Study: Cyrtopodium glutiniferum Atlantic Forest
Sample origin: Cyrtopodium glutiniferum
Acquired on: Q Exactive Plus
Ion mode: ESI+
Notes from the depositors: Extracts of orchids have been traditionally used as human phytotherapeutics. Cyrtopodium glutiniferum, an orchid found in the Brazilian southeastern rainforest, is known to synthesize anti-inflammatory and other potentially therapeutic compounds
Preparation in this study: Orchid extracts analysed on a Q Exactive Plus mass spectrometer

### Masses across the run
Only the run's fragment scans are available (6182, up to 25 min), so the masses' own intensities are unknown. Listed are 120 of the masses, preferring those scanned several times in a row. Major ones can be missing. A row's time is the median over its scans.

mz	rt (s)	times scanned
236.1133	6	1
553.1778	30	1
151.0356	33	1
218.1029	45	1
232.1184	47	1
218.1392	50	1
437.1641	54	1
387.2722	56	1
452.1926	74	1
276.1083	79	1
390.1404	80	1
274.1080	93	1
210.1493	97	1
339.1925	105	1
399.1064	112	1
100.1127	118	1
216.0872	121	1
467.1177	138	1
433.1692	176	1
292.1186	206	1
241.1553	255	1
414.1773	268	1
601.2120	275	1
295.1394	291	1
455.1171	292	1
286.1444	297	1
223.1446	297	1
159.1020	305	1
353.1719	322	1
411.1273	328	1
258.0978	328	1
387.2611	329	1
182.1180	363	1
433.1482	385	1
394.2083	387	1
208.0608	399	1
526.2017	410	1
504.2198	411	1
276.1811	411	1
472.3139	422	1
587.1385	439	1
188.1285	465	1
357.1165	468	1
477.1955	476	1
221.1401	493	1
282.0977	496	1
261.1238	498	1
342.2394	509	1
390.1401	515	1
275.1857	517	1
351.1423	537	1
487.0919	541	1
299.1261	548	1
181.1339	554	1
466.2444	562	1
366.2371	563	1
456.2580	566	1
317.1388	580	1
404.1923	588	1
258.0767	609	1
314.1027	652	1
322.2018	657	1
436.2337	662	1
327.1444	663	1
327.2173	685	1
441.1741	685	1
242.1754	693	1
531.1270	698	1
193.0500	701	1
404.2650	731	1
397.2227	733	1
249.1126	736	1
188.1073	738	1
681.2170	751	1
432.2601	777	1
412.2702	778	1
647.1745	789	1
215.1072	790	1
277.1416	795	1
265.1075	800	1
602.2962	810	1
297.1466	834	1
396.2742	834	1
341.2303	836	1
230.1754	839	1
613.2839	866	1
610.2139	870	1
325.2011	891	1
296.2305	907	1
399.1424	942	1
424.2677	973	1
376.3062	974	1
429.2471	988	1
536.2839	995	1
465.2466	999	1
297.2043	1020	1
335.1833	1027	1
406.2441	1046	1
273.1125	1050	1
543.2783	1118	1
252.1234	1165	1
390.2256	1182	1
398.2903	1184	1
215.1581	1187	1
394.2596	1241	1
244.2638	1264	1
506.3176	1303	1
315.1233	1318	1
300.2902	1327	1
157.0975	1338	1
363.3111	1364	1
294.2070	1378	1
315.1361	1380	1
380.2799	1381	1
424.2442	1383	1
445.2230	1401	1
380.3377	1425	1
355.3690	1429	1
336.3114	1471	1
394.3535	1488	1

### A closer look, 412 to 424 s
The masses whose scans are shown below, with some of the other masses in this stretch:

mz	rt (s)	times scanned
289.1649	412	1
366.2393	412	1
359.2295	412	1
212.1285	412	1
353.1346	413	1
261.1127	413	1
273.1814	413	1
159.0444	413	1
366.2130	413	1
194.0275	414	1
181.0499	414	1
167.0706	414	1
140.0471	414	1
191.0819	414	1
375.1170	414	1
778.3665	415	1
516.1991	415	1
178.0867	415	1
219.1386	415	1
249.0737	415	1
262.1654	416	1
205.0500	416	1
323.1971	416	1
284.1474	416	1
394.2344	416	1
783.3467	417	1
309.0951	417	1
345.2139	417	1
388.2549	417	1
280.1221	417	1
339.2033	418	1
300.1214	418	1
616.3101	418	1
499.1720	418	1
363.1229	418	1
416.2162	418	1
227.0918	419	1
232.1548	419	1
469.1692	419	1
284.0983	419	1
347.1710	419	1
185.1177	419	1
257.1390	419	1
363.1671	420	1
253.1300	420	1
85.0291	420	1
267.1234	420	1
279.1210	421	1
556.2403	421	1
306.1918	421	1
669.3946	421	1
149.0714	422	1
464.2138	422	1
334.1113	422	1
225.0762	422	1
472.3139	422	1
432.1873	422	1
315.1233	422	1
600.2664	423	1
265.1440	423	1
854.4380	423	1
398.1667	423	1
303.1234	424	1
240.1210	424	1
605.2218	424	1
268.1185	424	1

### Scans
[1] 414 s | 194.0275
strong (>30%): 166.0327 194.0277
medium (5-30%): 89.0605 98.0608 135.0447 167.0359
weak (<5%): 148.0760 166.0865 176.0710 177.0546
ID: Neutral losses: CO to 166.0327. Candidate ion formulas, none certain: C9H8NO2S+ 0.90. Under C9H8NO2S+: fragments: 166.0327 C8H8NOS+, 135.0447 C8H7O2+.

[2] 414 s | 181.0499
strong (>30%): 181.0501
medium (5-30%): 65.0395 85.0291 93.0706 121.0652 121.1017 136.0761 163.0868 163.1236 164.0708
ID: Best ion formula, uncertain: C9H9O4+. Confidence 0.88.
Ranked candidates for C9H10O5 [M+H-H2O]+:
- Syringic acid, COc1cc(C(=O)O)cc(OC)c1O: 0.15
- something else: 0.85
Peak formulas, by exact mass:
- m/z 181.0501 C9H9O4+ (precursor)
- m/z 93.0706 C7H9+ (C2O4 lost)
- m/z 85.0291 C4H5O2+ (C5H4O2 lost)
- m/z 65.0395 C5H5+

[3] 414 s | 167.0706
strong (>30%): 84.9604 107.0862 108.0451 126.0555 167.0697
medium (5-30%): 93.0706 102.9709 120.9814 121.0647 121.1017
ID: C9H11O3+; most likely C9H10O3 as [M+H]+. No structure assigned. Some main peaks are unassigned, so the spectrum may be mixed.

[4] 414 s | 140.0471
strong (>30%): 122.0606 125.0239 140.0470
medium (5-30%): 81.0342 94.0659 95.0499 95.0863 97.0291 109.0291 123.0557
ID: Small ions: 125.0239 C6H5O3+, 109.0291 C6H5O2+, 97.0291 C5H5O2+, 95.0499 C6H7O+, 81.0342 C5H5O+.

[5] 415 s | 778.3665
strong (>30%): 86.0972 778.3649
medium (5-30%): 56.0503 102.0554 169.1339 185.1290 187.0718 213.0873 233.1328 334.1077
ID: Small ions: 102.0554 C4H8NO2+, 86.0972 C5H12N+, 56.0503 C3H6N+. Possible markers: 86.0972 (leucine or isoleucine immonium).

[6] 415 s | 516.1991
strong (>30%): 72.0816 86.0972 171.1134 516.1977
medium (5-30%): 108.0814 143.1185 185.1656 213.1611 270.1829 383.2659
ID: Small ions: 171.1134 C8H15N2O2+, 143.1185 C7H15N2O+, 108.0814 C7H10N+, 86.0972 C5H12N+, 72.0816 C4H10N+. Possible markers: 86.0972 (leucine or isoleucine immonium). Candidate ion formulas, none certain: C25H30N3O9+ 0.16.

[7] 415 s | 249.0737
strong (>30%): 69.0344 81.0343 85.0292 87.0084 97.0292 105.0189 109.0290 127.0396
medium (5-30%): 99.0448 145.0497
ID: Best ion formula, uncertain: C11H14NaO5+. Confidence 0.58.
Peak formulas, by exact mass:
- m/z 145.0497 C6H9O4+
- m/z 127.0396 C6H7O3+
- m/z 109.0290 C6H5O2+
- m/z 105.0189 C3H5O4+
- m/z 99.0448 C5H7O2+
- m/z 97.0292 C5H5O2+
- m/z 87.0084 C3H3O3+
- m/z 85.0292 C4H5O2+
- m/z 81.0343 C5H5O+
- m/z 69.0344 C4H5O+

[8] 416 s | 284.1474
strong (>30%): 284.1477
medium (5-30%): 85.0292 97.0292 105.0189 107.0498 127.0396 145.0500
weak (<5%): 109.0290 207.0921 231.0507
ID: Best ion formula, uncertain: C12H23NNaO5+. This ion alone may not settle the call. Confidence 0.61.
Peak formulas, by exact mass:
- m/z 284.1477 C12H23NNaO5+ (precursor)
- m/z 145.0500 C6H9O4+
- m/z 127.0396 C6H7O3+
- m/z 109.0290 C6H5O2+
- m/z 107.0498 C7H7O+
- m/z 105.0189 C3H5O4+
- m/z 97.0292 C5H5O2+
- m/z 85.0292 C4H5O2+

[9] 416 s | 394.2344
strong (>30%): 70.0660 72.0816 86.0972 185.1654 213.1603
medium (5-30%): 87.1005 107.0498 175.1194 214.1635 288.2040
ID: [M+H]+ of C20H31N3O5; a weak lead is Val-Leu-Tyr, CC(C)CC(NC(=O)C(N)C(C)C)C(=O)NC(Cc1ccc(O)cc1)C(=O)O or something close to it. Confidence 0.52. Likely class: Polypeptides.
Peak formulas, by exact mass:
- m/z 213.1603 C11H21N2O2+
- m/z 185.1654 C10H21N2O+
- m/z 107.0498 C7H7O+
- m/z 86.0972 C5H12N+
- m/z 72.0816 C4H10N+
- m/z 70.0660 C4H8N+

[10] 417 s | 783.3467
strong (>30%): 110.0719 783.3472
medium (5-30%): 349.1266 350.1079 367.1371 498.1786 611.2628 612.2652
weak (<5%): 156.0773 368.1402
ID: Best ion formula, uncertain: C32H51N10O11S+. Confidence 0.79.
Peak formulas, by exact mass:
- m/z 783.3472 C32H51N10O11S+ (precursor)
- m/z 611.2628 C25H39N8O8S+
- m/z 156.0773 C6H10N3O2+
- m/z 110.0719 C5H8N3+

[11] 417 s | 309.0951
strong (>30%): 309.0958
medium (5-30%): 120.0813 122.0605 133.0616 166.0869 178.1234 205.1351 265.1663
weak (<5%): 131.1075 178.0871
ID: Small ions: 131.1075 C7H15O2+, 122.0605 C7H8NO+, 120.0813 C8H10N+. Possible markers: 120.0813 (phenylalanine immonium).

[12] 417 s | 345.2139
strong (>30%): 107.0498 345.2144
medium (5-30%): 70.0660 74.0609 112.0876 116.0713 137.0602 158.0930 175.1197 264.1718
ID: C15H29N4O5+; most likely C15H28N4O5 as [M+H]+. No structure assigned. Confidence 0.95.
Ranked candidates for C15H28N4O5 [M+H]+:
- N=C(N)NCCCC(NC(=O)CCCCCCCC(=O)O)C(=O)O (in silico): 0.21
- something else: 0.79
Peak formulas, by exact mass:
- m/z 345.2144 C15H29N4O5+ (precursor)
- m/z 264.1718 C14H22N3O2+
- m/z 175.1197 C6H15N4O2+
- m/z 158.0930 C6H12N3O2+
- m/z 137.0602 C8H9O2+
- m/z 116.0713 C5H10NO2+
- m/z 112.0876 C5H10N3+
- m/z 107.0498 C7H7O+
- m/z 74.0609 C3H8NO+
- m/z 70.0660 C4H8N+

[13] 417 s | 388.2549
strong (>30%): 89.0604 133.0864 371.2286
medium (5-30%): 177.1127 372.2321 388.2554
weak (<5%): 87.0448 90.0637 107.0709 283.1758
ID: [M+NH4]+ of C16H34O9: Octaethylene glycol, OCCOCCOCCOCCOCCOCCOCCOCCO. Confidence 0.91. Likely class: Organooxygen compounds.
Ranked candidates for C16H34O9 [M+NH4]+:
- Octaethylene glycol, OCCOCCOCCOCCOCCOCCOCCOCCO: 0.91
- something else: 0.09
Peak formulas, by exact mass:
- m/z 388.2554 C16H38NO9+ (precursor)
- m/z 371.2286 C16H35O9+ (NH3 lost)
- m/z 177.1127 C8H17O4+
- m/z 133.0864 C6H13O3+
- m/z 107.0709 C4H11O3+
- m/z 89.0604 C4H9O2+
- m/z 87.0448 C4H7O2+

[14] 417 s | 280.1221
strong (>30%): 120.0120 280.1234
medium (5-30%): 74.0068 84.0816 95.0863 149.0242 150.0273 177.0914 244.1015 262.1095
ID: Best ion formula, uncertain: C11H22NO5S+. Confidence 0.59.
Peak formulas, by exact mass:
- m/z 280.1234 C11H22NO5S+ (precursor)
- m/z 244.1015 C11H18NO3S+ (2 H2O lost)
- m/z 177.0914 C11H13O2+
- m/z 149.0242 C8H5O3+
- m/z 120.0120 C3H6NO2S+
- m/z 95.0863 C7H11+
- m/z 84.0816 C5H10N+
- m/z 74.0068 C2H4NS+

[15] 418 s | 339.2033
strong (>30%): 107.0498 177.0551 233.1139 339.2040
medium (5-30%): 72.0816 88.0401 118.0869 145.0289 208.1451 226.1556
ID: Small ions: 118.0869 C5H12NO2+, 107.0498 C7H7O+, 88.0401 C3H6NO2+, 72.0816 C4H10N+.

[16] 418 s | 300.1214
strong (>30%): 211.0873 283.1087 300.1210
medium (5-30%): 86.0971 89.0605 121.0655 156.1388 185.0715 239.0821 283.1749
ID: Best ion formula, uncertain: C12H23KNO5+. This ion alone may not settle the call. Some main peaks are unassigned, so the spectrum may be mixed.

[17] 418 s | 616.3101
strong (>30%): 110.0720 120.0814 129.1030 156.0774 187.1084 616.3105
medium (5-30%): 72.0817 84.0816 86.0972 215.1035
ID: Ion formula C29H42N7O8+; adduct and structure open. Confidence 0.99.
Peak formulas, by exact mass:
- m/z 616.3105 C29H42N7O8+ (precursor)
- m/z 215.1035 C9H15N2O4+
- m/z 187.1084 C8H15N2O3+
- m/z 156.0774 C6H10N3O2+
- m/z 129.1030 C6H13N2O+
- m/z 120.0814 C8H10N+
- m/z 110.0720 C5H8N3+
- m/z 86.0972 C5H12N+
- m/z 84.0816 C5H10N+
- m/z 72.0817 C4H10N+

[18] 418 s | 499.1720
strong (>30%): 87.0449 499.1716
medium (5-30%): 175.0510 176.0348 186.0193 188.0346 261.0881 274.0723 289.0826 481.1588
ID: Small ions: 87.0449 C4H7O2+.

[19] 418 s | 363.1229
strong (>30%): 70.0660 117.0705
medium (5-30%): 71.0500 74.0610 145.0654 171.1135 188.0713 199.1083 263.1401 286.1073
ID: Candidate ion formulas, none certain: C14H23N2O7S+ 0.75; C17H20ClN4O3+ 0.11. Under C14H23N2O7S+: assigned ions: 263.1401 C14H19N2O3+, 199.1083 C9H15N2O3+, 188.0713 C11H10NO2+, 171.1135 C8H15N2O2+, 145.0654 C10H9O+, 117.0705 C9H9+, 74.0610 C3H8NO+, 71.0500 C4H7O+, 70.0660 C4H8N+.

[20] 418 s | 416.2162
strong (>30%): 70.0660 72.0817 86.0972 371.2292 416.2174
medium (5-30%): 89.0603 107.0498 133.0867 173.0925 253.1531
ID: Appears at about the same time as scan 9, and together they fit one molecule, C20H31N3O5, as [M+H]+ there and [M+Na]+ here. [M+Na]+ of C20H31N3O5; a weak lead is Val-Leu-Tyr, CC(C)CC(NC(=O)C(N)C(C)C)C(=O)NC(Cc1ccc(O)cc1)C(=O)O or something close to it. Confidence 0.51. Likely class: Polypeptides. This ion alone may not settle the call.
Peak formulas, by exact mass:
- m/z 416.2174 C20H31N3NaO5+ (precursor)
- m/z 253.1531 C11H22N2NaO3+
- m/z 173.0925 C7H13N2O3+
- m/z 107.0498 C7H7O+
- m/z 86.0972 C5H12N+
- m/z 72.0817 C4H10N+
- m/z 70.0660 C4H8N+

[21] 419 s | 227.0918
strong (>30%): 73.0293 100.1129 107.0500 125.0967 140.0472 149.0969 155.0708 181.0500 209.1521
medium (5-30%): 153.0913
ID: Neutral losses: C2H6O to 181.0500, C2H2O3 to 153.0913. Small ions: 155.0708 C8H11O3+, 149.0969 C10H13O+, 125.0967 C8H13O+, 107.0500 C7H7O+, 73.0293 C3H5O2+.

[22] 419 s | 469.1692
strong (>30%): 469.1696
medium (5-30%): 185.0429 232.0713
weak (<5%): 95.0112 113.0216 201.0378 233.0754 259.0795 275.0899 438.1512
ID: [M+Na]+ of C20H30O11; a weak lead is COc1cc(C=CCO)cc(OC)c1OC(CO)COC1OC(CO)C(O)C(O)C1O or something close to it. Confidence 0.65. Likely class: Organooxygen compounds.
Peak formulas, by exact mass:
- m/z 469.1696 C20H30NaO11+ (precursor)
- m/z 438.1512 C19H27NaO10+•
- m/z 275.0899 C13H16NaO5+
- m/z 259.0795 C9H16NaO7+
- m/z 232.0713 C11H13NaO4+•
- m/z 201.0378 C6H10NaO6+
- m/z 185.0429 C6H10NaO5+
- m/z 113.0216 C3H6NaO3+
- m/z 95.0112 C3H4NaO2+

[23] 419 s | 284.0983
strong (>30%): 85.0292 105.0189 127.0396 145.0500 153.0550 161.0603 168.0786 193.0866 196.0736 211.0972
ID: Ion formula C9H18NO9+; adduct and structure open. This scan alone may not settle the call.

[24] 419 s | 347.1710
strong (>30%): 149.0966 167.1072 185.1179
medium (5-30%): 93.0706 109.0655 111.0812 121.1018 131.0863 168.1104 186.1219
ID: C16H27O8+; most likely C16H26O8 as [M+H]+. No structure assigned. Confidence 0.93.
Peak formulas, by exact mass:
- m/z 185.1179 C10H17O3+
- m/z 167.1072 C10H15O2+
- m/z 149.0966 C10H13O+
- m/z 131.0863 C10H11+
- m/z 121.1018 C9H13+
- m/z 111.0812 C7H11O+
- m/z 109.0655 C7H9O+
- m/z 93.0706 C7H9+

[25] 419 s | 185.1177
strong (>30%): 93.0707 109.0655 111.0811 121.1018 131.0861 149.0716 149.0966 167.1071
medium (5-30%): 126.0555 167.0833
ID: Ion formula C10H17O3+; adduct and structure open. Confidence 1.00.
Peak formulas, by exact mass:
- m/z 167.1071 C10H15O2+ (H2O lost)
- m/z 149.0966 C10H13O+ (2 H2O lost)
- m/z 131.0861 C10H11+ (3 H2O lost)
- m/z 121.1018 C9H13+ (CH2O2 + H2O lost)
- m/z 111.0811 C7H11O+ (C3H6O2 lost)
- m/z 109.0655 C7H9O+ (C3H8O2 lost)
- m/z 93.0707 C7H9+ (C3H8O3 lost)

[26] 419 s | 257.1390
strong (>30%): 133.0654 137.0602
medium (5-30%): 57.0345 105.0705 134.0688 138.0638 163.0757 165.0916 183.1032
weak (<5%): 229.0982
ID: Tentatively 2-[4-(3-Hydroxypropyl)-2-methoxyphenoxy]-1,3-propanediol, COc1cc(CCCO)ccc1OC(CO)CO (C13H20O5, [M+H]+). Confidence 0.64. Likely class: Phenol ethers.
Ranked candidates for C13H20O5 [M+H]+:
- 2-[4-(3-Hydroxypropyl)-2-methoxyphenoxy]-1,3-propanediol, COc1cc(CCCO)ccc1OC(CO)CO: 0.64
- something else: 0.36
Peak formulas, by exact mass:
- m/z 183.1032 C10H15O3+ (C3H6O2 lost)
- m/z 165.0916 C10H13O2+ (C3H8O3 lost)
- m/z 163.0757 C10H11O2+
- m/z 137.0602 C8H9O2+
- m/z 133.0654 C9H9O+
- m/z 105.0705 C8H9+
- m/z 57.0345 C3H5O+

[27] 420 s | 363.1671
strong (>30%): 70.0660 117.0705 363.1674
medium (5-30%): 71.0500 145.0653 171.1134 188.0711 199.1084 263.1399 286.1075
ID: C17H23N4O5+; most likely C17H22N4O5 as [M+H]+. No structure assigned. Confidence 0.78.
Peak formulas, by exact mass:
- m/z 363.1674 C17H23N4O5+ (precursor)
- m/z 263.1399 C14H19N2O3+
- m/z 199.1084 C9H15N2O3+
- m/z 188.0711 C11H10NO2+
- m/z 171.1134 C8H15N2O2+
- m/z 145.0653 C10H9O+
- m/z 117.0705 C9H9+
- m/z 71.0500 C4H7O+
- m/z 70.0660 C4H8N+

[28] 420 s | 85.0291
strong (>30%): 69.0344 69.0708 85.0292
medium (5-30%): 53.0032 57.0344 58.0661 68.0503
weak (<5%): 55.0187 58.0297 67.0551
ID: Best ion formula, uncertain: C4H5O2+.

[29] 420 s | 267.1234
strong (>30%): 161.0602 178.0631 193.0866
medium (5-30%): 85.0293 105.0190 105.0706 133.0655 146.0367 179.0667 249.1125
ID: Ion formula C14H19O5+; adduct and structure open. Confidence 0.99.
Peak formulas, by exact mass:
- m/z 249.1125 C14H17O4+ (H2O lost)
- m/z 193.0866 C11H13O3+ (C3H6O2 lost)
- m/z 178.0631 C10H10O3+•
- m/z 161.0602 C10H9O2+
- m/z 146.0367 C9H6O2+•
- m/z 133.0655 C9H9O+
- m/z 105.0706 C8H9+
- m/z 105.0190 C3H5O4+
- m/z 85.0293 C4H5O2+

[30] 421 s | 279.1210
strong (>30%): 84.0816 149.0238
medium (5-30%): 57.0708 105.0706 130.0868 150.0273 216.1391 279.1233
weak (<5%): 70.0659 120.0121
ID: Comes out with scan 26, and the two masses fit one molecule, C13H20O5, as [M+H]+ there and [M+Na]+ here. Without that clue: Small ions: 130.0868 C6H12NO2+, 105.0706 C8H9+, 84.0816 C5H10N+. Possible markers: 84.0816 (lysine or pipecolate immonium).

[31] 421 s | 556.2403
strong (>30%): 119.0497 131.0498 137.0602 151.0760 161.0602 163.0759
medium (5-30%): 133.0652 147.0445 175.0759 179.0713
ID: Ion formula C26H38NO12+; adduct and structure open. Confidence 1.00.
Peak formulas, by exact mass:
- m/z 179.0713 C10H11O3+
- m/z 175.0759 C11H11O2+
- m/z 163.0759 C10H11O2+
- m/z 161.0602 C10H9O2+
- m/z 151.0760 C9H11O2+
- m/z 147.0445 C9H7O2+
- m/z 137.0602 C8H9O2+
- m/z 133.0652 C9H9O+
- m/z 131.0498 C9H7O+
- m/z 119.0497 C8H7O+

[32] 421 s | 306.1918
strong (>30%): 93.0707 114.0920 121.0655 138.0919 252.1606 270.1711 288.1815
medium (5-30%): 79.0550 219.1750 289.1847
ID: C14H28NO6+; most likely C14H27NO6 as [M+H]+. No structure assigned. Confidence 0.98.
Peak formulas, by exact mass:
- m/z 288.1815 C14H26NO5+ (H2O lost)
- m/z 270.1711 C14H24NO4+ (2 H2O lost)
- m/z 252.1606 C14H22NO3+ (3 H2O lost)
- m/z 138.0919 C8H12NO+
- m/z 121.0655 C8H9O+
- m/z 114.0920 C6H12NO+
- m/z 93.0707 C7H9+
- m/z 79.0550 C6H7+

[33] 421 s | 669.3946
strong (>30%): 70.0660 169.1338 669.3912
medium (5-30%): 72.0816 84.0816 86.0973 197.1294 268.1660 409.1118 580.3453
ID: Small ions: 86.0973 C5H12N+, 84.0816 C5H10N+, 72.0816 C4H10N+, 70.0660 C4H8N+. Possible markers: 70.0660 (proline immonium).

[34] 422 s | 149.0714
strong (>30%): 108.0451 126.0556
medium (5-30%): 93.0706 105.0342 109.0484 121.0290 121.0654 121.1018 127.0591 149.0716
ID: Best ion formula, uncertain: C8H9N2O+.

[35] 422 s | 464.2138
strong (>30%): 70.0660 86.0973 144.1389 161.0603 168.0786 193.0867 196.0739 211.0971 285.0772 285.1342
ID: Appears at about the same time as scan 22, and the two masses fit one molecule, C20H30O11, as [M+Na]+ there and [M+NH4]+ here. So this ion is probably C20H34NO11+.
Peak formulas, by exact mass:
- m/z 285.1342 C14H21O6+
- m/z 211.0971 C11H15O4+
- m/z 196.0739 C10H12O4+•
- m/z 193.0867 C11H13O3+
- m/z 168.0786 C9H12O3+•
- m/z 161.0603 C10H9O2+

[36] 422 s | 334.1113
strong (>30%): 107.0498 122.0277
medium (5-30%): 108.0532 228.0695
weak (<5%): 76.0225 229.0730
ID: C17H20NO4S+; most likely C17H19NO4S as [M+H]+. No structure assigned. Confidence 0.99. Likely class: Carboxylic acids and derivatives.
Peak formulas, by exact mass:
- m/z 228.0695 C10H14NO3S+
- m/z 122.0277 C3H8NO2S+
- m/z 107.0498 C7H7O+

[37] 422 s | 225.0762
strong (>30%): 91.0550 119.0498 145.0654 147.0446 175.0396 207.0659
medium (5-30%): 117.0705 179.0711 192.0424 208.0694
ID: Level 3: C11H12O5 | [M+H]+ | Sinapic acid or isomer | c1(C=CC(=O)O)cc(OC)c(O)c(OC)c1. Class: Phenylpropanoids and polyketides > Cinnamic acids and derivatives.
Peak formulas, by exact mass:
- m/z 207.0659 C11H11O4+ (H2O lost)
- m/z 192.0424 C10H8O4+•
- m/z 179.0711 C10H11O3+ (CH2O2 lost)
- m/z 175.0396 C10H7O3+
- m/z 147.0446 C9H7O2+ (C2H6O3 lost)
- m/z 119.0498 C8H7O+
- m/z 91.0550 C7H7+

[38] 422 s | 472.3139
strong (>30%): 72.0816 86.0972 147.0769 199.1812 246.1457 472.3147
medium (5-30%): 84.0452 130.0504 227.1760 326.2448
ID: C22H42N5O6+; most likely C22H41N5O6 as [M+H]+. No structure assigned. Confidence 0.99.
Peak formulas, by exact mass:
- m/z 472.3147 C22H42N5O6+ (precursor)
- m/z 326.2448 C17H32N3O3+
- m/z 246.1457 C10H20N3O4+
- m/z 227.1760 C12H23N2O2+
- m/z 199.1812 C11H23N2O+
- m/z 147.0769 C5H11N2O3+
- m/z 130.0504 C5H8NO3+
- m/z 86.0972 C5H12N+
- m/z 84.0452 C4H6NO+
- m/z 72.0816 C4H10N+

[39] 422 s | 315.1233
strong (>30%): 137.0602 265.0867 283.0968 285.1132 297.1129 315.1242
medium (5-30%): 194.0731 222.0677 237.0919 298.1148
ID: Ion formula C18H19O5+; adduct and structure open. Confidence 1.00.
Peak formulas, by exact mass:
- m/z 315.1242 C18H19O5+ (precursor)
- m/z 297.1129 C18H17O4+ (H2O lost)
- m/z 285.1132 C17H17O4+ (CH2O lost)
- m/z 265.0867 C17H13O3+
- m/z 237.0919 C16H13O2+ (C2H6O3 lost)
- m/z 194.0731 C14H10O+•
- m/z 137.0602 C8H9O2+

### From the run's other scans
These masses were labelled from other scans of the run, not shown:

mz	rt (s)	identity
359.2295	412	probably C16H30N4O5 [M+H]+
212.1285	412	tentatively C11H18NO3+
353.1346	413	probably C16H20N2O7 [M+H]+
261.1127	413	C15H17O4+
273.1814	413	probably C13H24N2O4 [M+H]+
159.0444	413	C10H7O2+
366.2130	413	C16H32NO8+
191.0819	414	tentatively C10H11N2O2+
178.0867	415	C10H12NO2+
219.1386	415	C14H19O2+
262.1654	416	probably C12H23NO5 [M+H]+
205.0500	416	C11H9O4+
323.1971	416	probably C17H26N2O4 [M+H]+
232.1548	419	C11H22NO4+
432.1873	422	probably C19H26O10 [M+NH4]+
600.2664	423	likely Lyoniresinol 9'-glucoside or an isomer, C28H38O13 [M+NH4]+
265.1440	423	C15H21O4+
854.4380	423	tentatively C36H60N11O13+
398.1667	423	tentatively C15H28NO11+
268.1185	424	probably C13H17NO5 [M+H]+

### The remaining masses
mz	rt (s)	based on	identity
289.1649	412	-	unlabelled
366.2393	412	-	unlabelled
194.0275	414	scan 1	unlabelled
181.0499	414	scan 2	tentatively C9H9O4+
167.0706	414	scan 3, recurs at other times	probably C9H10O3 [M+H]+ (the spectrum may be mixed) (perhaps background, or a peak's tail)
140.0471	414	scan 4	unlabelled
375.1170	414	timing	probably [M+Na]+ of the molecule that gives 353.1346 (C16H20N2O7)
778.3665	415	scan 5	unlabelled
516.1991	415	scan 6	unlabelled
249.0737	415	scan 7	tentatively C11H14NaO5+
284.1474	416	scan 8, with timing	probably [M+Na]+ of the molecule that gives 262.1654 (C12H23NO5)
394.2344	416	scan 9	tentatively Val-Leu-Tyr or an isomer, C20H31N3O5 [M+H]+
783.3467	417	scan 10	tentatively C32H51N10O11S+
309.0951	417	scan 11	unlabelled
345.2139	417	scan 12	probably C15H28N4O5 [M+H]+
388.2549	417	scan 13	Octaethylene glycol, C16H34O9 [M+NH4]+, usually a lab contaminant
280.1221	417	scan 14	tentatively C11H22NO5S+
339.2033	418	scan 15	unlabelled
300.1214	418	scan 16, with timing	probably [M+K]+ of the molecule that gives 262.1654 (C12H23NO5)
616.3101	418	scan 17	C29H42N7O8+
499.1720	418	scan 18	unlabelled
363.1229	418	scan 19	unlabelled
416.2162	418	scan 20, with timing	probably [M+Na]+ of the molecule that gives 394.2344 (tentatively Val-Leu-Tyr or an isomer)
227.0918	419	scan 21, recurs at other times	unlabelled (perhaps background, or a peak's tail)
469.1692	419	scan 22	tentatively COc1cc(C=CCO)cc(OC)c1OC(CO)COC1OC(CO)C(O)C(O)C1O or an isomer, C20H30O11 [M+Na]+
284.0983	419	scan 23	probably C9H18NO9+
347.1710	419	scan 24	probably C16H26O8 [M+H]+
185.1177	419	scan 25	C10H17O3+
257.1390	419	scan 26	tentatively 2-[4-(3-Hydroxypropyl)-2-methoxyphenoxy]-1,3-propanediol, C13H20O5 [M+H]+
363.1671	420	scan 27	probably C17H22N4O5 [M+H]+
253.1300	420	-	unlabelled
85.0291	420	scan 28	tentatively C4H5O2+
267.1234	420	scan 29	C14H19O5+
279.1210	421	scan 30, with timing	probably [M+Na]+ of the molecule that gives 257.1390 (C13H20O5)
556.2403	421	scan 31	C26H38NO12+
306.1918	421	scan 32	probably C14H27NO6 [M+H]+
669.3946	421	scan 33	unlabelled
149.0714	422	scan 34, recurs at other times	tentatively C8H9N2O+ (perhaps background, or a peak's tail)
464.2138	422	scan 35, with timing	probably [M+NH4]+ of the molecule that gives 469.1692 (C20H30O11)
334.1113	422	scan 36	probably C17H19NO4S [M+H]+
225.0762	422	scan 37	tentatively Sinapic acid or an isomer, C11H12O5 [M+H]+
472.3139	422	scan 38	probably C22H41N5O6 [M+H]+
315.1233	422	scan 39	C18H19O5+
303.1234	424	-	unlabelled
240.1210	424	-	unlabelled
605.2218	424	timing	probably [M+Na]+ of the molecule that gives 600.2664 (likely Lyoniresinol 9'-glucoside or an isomer)

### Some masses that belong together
- At 413 s, 2 masses probably come from one molecule, C16H20N2O7: 353.1346 [M+H]+ and 375.1170 [M+Na]+.
- At 416 s, 3 masses probably come from one molecule, C12H23NO5: 262.1654 [M+H]+, 284.1474 [M+Na]+ and 300.1214 [M+K]+.
- At 416 s, 2 masses probably come from one molecule, tentatively Val-Leu-Tyr or an isomer (C20H31N3O5): 394.2344 [M+H]+ and 416.2162 [M+Na]+.
- At 419 s, 2 masses probably come from one molecule, tentatively COc1cc(C=CCO)cc(OC)c1OC(CO)COC1OC(CO)C(O)C(O)C1O or an isomer (C20H30O11): 469.1692 [M+Na]+ and 464.2138 [M+NH4]+.
- At 419 s, 2 masses probably come from one molecule, tentatively 2-[4-(3-Hydroxypropyl)-2-methoxyphenoxy]-1,3-propanediol (C13H20O5): 257.1390 [M+H]+ and 279.1210 [M+Na]+.
- At 423 s, 2 masses probably come from one molecule, likely Lyoniresinol 9'-glucoside or an isomer (C28H38O13): 600.2664 [M+NH4]+ and 605.2218 [M+Na]+.